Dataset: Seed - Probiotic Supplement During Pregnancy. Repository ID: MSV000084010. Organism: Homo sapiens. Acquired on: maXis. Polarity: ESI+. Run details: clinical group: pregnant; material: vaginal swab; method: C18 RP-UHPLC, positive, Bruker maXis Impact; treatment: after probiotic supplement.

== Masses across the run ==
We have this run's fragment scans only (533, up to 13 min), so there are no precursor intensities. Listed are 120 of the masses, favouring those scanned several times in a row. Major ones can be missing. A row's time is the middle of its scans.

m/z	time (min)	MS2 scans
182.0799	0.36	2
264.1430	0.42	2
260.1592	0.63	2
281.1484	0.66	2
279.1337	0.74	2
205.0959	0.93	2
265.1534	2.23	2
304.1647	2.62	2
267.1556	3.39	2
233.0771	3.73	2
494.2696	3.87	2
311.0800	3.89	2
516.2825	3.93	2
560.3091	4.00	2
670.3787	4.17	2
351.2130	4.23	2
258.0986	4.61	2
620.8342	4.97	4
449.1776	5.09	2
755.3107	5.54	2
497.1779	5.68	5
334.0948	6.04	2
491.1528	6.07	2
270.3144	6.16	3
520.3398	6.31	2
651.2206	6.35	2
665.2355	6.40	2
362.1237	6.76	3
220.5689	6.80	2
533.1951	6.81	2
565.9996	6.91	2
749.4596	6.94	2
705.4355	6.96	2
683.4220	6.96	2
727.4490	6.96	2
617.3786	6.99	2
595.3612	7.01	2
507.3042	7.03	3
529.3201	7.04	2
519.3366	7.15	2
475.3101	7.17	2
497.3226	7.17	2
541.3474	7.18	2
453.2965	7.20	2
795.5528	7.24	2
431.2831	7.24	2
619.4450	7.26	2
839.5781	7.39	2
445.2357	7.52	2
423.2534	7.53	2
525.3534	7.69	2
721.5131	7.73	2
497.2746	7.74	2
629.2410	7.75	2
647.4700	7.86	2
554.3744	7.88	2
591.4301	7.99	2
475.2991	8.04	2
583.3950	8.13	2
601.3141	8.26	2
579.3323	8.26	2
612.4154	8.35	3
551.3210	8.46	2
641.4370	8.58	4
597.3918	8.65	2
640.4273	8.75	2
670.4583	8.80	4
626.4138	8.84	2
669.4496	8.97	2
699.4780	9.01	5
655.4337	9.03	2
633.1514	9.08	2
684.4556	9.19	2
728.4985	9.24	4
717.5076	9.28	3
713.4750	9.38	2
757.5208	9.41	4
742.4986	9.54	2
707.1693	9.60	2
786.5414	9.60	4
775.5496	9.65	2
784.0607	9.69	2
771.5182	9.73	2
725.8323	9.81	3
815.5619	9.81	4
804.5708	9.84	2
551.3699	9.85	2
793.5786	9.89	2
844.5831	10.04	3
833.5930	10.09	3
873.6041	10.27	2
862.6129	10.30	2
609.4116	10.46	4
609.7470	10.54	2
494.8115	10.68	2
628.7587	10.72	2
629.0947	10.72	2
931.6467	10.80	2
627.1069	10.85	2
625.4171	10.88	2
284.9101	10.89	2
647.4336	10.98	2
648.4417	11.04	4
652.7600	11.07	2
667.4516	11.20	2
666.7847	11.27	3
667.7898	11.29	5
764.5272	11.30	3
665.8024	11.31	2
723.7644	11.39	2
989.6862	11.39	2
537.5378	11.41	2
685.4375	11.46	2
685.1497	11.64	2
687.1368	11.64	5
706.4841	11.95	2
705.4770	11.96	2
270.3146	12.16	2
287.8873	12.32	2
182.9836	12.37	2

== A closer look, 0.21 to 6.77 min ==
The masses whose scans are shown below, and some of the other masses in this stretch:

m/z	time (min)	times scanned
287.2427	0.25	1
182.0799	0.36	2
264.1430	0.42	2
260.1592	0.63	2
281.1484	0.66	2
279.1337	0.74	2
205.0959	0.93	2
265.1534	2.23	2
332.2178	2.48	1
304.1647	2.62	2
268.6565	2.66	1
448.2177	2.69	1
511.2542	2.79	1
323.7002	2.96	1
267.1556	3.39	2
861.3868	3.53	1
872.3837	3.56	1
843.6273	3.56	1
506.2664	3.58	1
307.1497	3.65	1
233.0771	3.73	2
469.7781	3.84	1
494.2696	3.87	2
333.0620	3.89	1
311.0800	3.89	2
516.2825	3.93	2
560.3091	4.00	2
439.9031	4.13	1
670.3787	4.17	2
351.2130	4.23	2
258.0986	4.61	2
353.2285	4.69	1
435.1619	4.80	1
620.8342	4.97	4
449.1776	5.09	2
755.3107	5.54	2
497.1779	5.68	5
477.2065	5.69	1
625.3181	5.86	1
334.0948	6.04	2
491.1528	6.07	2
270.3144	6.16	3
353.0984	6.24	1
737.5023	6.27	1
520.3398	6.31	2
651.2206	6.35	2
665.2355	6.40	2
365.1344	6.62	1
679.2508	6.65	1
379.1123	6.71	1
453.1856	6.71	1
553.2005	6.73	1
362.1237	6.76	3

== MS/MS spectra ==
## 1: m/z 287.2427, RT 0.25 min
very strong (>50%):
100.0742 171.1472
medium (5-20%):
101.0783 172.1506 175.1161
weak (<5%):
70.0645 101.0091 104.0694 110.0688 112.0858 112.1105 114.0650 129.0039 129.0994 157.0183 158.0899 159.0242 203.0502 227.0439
[M+H]+ of C14H30N4O2, probably N1,N12-Diacetylspermine, CC(=O)NCCCNCCCCNCCCNC(C)=O. Confidence 0.71. Class: Carboximidic acids and derivatives.
Chance of each structure for C14H30N4O2 [M+H]+: N1,N12-Diacetylspermine, CC(=O)NCCCNCCCCNCCCNC(C)=O, p=71%; none of these, p=29%
Annotated peaks: 100.0742 = C5H10NO+ (*CCCNC(C)=O); 171.1472 = C9H19N2O+ (*CCCCNCCCNC(C)=O); 175.1161 = C6H15N4O2+ loss of C8H16

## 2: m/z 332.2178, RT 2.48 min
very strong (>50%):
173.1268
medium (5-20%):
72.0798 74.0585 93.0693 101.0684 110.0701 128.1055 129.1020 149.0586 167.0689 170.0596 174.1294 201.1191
Likely formula C15H29N3O5 ([M+H]+, ion C15H30N3O5+). Confidence 0.96.
Chance of each structure for C15H29N3O5 [M+H]+: Thr-Val-Leu, CC(C)CC(NC(=O)C(NC(=O)C(N)C(C)O)C(C)C)C(=O)O, p=21%; Thr-Val-Ile, CCC(C)C(NC(=O)C(NC(=O)C(N)C(C)O)C(C)C)C(=O)O, p=9%; none of these, p=70%
Annotated peaks: 72.0798 = C4H10N+; 74.0585 = C3H8NO+; 93.0693 = C7H9+; 101.0684 = C4H9N2O+; 110.0701 = C5H8N3+; 128.1055 = C7H14NO+; 129.1020 = C6H13N2O+; 149.0586 = C9H9O2+; 167.0689 = C9H11O3+; 170.0596 = C11H8NO+; 173.1268 = C8H17N2O2+ loss of C7H13NO3

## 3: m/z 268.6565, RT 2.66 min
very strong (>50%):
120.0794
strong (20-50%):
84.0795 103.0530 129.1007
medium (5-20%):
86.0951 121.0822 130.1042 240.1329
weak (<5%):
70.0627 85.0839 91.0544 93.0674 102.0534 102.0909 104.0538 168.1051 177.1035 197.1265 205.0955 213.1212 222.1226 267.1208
Unknown.

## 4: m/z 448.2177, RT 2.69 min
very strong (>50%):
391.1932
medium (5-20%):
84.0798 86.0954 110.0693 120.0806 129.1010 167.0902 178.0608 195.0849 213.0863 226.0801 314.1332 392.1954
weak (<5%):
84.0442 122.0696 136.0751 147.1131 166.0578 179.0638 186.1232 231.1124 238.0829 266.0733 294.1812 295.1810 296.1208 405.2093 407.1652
Low-mass fragments fit 86.0954 C5H12N+, 84.0798 C5H10N+.

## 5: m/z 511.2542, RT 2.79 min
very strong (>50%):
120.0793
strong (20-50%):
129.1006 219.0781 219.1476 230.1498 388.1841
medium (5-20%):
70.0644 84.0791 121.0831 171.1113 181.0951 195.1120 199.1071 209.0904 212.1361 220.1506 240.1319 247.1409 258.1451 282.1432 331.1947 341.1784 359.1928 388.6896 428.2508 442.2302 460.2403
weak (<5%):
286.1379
Low-mass fragments fit 84.0791 C5H10N+, 70.0644 C4H8N+.

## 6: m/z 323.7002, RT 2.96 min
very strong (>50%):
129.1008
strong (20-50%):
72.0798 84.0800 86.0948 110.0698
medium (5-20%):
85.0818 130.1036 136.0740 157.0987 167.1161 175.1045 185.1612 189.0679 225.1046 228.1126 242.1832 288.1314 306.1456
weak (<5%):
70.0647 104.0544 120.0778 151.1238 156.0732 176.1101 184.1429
Low-mass fragments fit 86.0948 C5H12N+, 84.0800 C5H10N+, 72.0798 C4H10N+.

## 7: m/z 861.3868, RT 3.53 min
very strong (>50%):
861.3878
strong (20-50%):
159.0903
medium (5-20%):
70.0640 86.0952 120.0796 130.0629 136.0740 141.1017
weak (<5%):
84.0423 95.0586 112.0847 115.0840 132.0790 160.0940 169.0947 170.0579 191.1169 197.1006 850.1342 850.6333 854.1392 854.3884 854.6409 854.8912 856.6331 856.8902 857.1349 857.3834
Low-mass fragments fit 120.0796 C8H10N+, 115.0840 C5H11N2O+, 86.0952 C5H12N+, 70.0640 C4H8N+.

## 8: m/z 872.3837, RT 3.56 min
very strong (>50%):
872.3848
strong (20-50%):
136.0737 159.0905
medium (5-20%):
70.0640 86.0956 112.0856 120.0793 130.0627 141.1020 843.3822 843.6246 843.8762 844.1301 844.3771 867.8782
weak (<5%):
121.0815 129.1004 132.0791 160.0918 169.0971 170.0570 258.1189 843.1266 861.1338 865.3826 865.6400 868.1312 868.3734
Low-mass fragments fit 141.1020 C7H13N2O+, 86.0956 C5H12N+, 70.0640 C4H8N+.

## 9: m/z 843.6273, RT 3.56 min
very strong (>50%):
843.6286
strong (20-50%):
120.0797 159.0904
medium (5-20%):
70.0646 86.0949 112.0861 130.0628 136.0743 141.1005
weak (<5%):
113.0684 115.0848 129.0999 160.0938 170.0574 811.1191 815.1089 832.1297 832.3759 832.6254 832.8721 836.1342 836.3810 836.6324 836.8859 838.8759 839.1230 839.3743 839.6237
Low-mass fragments fit 120.0797 C8H10N+, 115.0848 C5H11N2O+, 86.0949 C5H12N+, 70.0646 C4H8N+.

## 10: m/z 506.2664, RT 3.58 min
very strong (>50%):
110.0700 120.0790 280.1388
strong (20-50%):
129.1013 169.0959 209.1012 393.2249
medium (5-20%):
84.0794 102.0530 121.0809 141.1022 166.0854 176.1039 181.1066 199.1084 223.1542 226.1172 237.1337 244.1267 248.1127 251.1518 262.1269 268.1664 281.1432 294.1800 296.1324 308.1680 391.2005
Low-mass fragments fit 141.1022 C7H13N2O+, 102.0530 C4H8NO2+, 84.0794 C5H10N+.

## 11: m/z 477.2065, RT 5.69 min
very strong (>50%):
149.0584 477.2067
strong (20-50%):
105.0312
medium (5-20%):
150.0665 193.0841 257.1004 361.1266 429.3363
Formula candidates: C20H33N2O11+ 0.11.

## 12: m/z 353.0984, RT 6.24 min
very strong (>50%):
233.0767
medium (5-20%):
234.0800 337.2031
Likely formula C18H18O6 ([M+Na]+, ion C18H18NaO6+). Confidence 0.74.
Chance of each structure for C18H18O6 [M+Na]+: 4-(2-hydroxybenzoyl)oxybutyl 2-hydroxybenzoate, O=C(OCCCCOC(=O)c1ccccc1O)c1ccccc1O (in silico), p=7%; 3-(2-hydroxybenzoyl)oxybutyl 2-hydroxybenzoate, CC(CCOC(=O)c1ccccc1O)OC(=O)c1ccccc1O, p=5%; none of these, p=88%

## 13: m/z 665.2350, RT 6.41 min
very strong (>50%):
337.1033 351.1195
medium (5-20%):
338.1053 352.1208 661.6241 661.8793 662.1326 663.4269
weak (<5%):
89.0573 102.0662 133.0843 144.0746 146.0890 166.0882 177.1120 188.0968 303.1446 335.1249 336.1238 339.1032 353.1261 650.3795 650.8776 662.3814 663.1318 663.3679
Formula candidates: C39H37O10+ 0.20.

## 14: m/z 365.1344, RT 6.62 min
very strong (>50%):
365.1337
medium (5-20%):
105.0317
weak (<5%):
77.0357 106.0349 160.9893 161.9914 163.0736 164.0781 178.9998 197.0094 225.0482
Tentatively Di(propylene glycol) dibenzoate, CC(COCC(C)OC(=O)c1ccccc1)OC(=O)c1ccccc1 (C20H22O5, [M+Na]+). Confidence 0.53. Class: Benzene and substituted derivatives.
Chance of each structure for C20H22O5 [M+Na]+: Di(propylene glycol) dibenzoate, CC(COCC(C)OC(=O)c1ccccc1)OC(=O)c1ccccc1, p=53%; 2-(2-benzoyloxypropoxy)propyl benzoate, CC(COC(=O)c1ccccc1)OCC(C)OC(=O)c1ccccc1, p=16%; 2-(1-benzoyloxypropan-2-yloxy)propyl benzoate, CC(COC(=O)c1ccccc1)OC(C)COC(=O)c1ccccc1, p=7%; none of these, p=24%
Annotated peaks: 105.0317 = C7H5O+; 163.0736 = C10H11O2+; 225.0482 = C12H10NaO3+ loss of C8H12O2; 365.1337 = C20H22NaO5+ precursor

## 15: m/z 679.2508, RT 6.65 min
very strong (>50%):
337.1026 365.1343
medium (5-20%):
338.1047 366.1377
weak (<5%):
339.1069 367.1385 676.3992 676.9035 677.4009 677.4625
Formula candidates: C40H39O10+ 0.20.

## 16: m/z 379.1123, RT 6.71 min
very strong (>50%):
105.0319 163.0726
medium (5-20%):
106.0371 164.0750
Likely formula C20H20O6 ([M+Na]+, ion C20H20NaO6+). Confidence 0.81. Class: Benzene and substituted derivatives.
Chance of each structure for C20H20O6 [M+Na]+: CC(COC(=O)C(C)OC(=O)c1ccccc1)OC(=O)c1ccccc1 (in silico), p=6%; CC(COC(=O)c1ccccc1)OC(=O)C(C)OC(=O)c1ccccc1 (in silico), p=4%; none of these, p=90%
Annotated peaks: 105.0319 = C7H5O+

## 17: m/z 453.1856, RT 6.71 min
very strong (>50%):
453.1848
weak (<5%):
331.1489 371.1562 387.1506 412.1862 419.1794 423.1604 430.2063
Ion formula probably C24H30NaO7+. This scan alone may not settle the call. Confidence 0.77.

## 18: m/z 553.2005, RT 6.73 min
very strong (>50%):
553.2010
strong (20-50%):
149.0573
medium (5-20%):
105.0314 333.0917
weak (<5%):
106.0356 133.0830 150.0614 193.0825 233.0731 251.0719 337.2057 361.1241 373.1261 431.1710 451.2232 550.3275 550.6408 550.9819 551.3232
Likely formula C28H34O10 ([M+Na]+, ion C28H34NaO10+). Confidence 0.73.

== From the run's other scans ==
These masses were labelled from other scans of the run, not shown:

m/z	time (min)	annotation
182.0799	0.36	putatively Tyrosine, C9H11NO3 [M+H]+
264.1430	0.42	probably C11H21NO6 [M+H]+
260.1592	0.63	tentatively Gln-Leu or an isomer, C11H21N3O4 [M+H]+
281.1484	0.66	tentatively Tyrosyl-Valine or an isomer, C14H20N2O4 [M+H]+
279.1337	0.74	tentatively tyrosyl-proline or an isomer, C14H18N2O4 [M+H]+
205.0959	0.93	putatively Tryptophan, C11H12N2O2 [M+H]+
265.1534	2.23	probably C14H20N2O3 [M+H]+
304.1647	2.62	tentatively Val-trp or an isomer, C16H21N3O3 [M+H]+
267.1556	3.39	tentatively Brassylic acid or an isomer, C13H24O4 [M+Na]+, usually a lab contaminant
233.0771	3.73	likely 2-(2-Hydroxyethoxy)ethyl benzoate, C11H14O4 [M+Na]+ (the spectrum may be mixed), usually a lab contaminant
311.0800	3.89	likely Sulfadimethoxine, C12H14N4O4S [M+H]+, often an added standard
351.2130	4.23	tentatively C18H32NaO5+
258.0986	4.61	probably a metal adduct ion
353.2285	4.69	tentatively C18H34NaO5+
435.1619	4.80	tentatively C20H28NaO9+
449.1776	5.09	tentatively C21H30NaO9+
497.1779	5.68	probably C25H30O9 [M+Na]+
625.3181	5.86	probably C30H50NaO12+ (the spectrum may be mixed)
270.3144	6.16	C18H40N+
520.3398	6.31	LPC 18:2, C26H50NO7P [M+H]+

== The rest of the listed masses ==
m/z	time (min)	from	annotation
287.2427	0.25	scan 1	likely N1,N12-Diacetylspermine, C14H30N4O2 [M+H]+
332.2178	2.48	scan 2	probably C15H29N3O5 [M+H]+
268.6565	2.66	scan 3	unlabelled
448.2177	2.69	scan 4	unlabelled
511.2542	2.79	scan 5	unlabelled
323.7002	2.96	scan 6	unlabelled
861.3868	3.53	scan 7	unlabelled
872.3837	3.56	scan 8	unlabelled
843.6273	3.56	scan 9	unlabelled
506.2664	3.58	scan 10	unlabelled
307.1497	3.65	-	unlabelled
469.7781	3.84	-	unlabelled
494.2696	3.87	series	likely a PEG-type polymer or detergent, in a series 44.026 Da apart in neutral mass
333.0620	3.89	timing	probably [M+Na]+ of the molecule that gives 311.0800 (likely Sulfadimethoxine), often an added standard
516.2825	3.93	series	likely a PEG-type polymer or detergent, in a series 44.026 Da apart in neutral mass
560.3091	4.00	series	likely a PEG-type polymer or detergent, in a series 44.026 Da apart in neutral mass
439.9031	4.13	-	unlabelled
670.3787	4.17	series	likely a PEG-type polymer or detergent, in a series 44.026 Da apart in neutral mass
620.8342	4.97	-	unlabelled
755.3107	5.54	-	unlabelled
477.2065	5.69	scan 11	unlabelled
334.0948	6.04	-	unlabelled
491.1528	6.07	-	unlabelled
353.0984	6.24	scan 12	probably C18H18O6 [M+Na]+
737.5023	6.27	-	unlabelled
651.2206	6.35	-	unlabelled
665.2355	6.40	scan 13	unlabelled
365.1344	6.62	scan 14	tentatively Di(propylene glycol) dibenzoate, C20H22O5 [M+Na]+, usually a lab contaminant
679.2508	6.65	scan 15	unlabelled
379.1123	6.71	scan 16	probably C20H20O6 [M+Na]+
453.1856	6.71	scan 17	tentatively C24H30NaO7+
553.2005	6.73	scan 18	probably C28H34O10 [M+Na]+
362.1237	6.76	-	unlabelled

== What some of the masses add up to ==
- At 3.89 min, 2 masses probably come from one molecule, likely Sulfadimethoxine (C12H14N4O4S), often an added standard: 311.0800 [M+H]+ and 333.0620 [M+Na]+.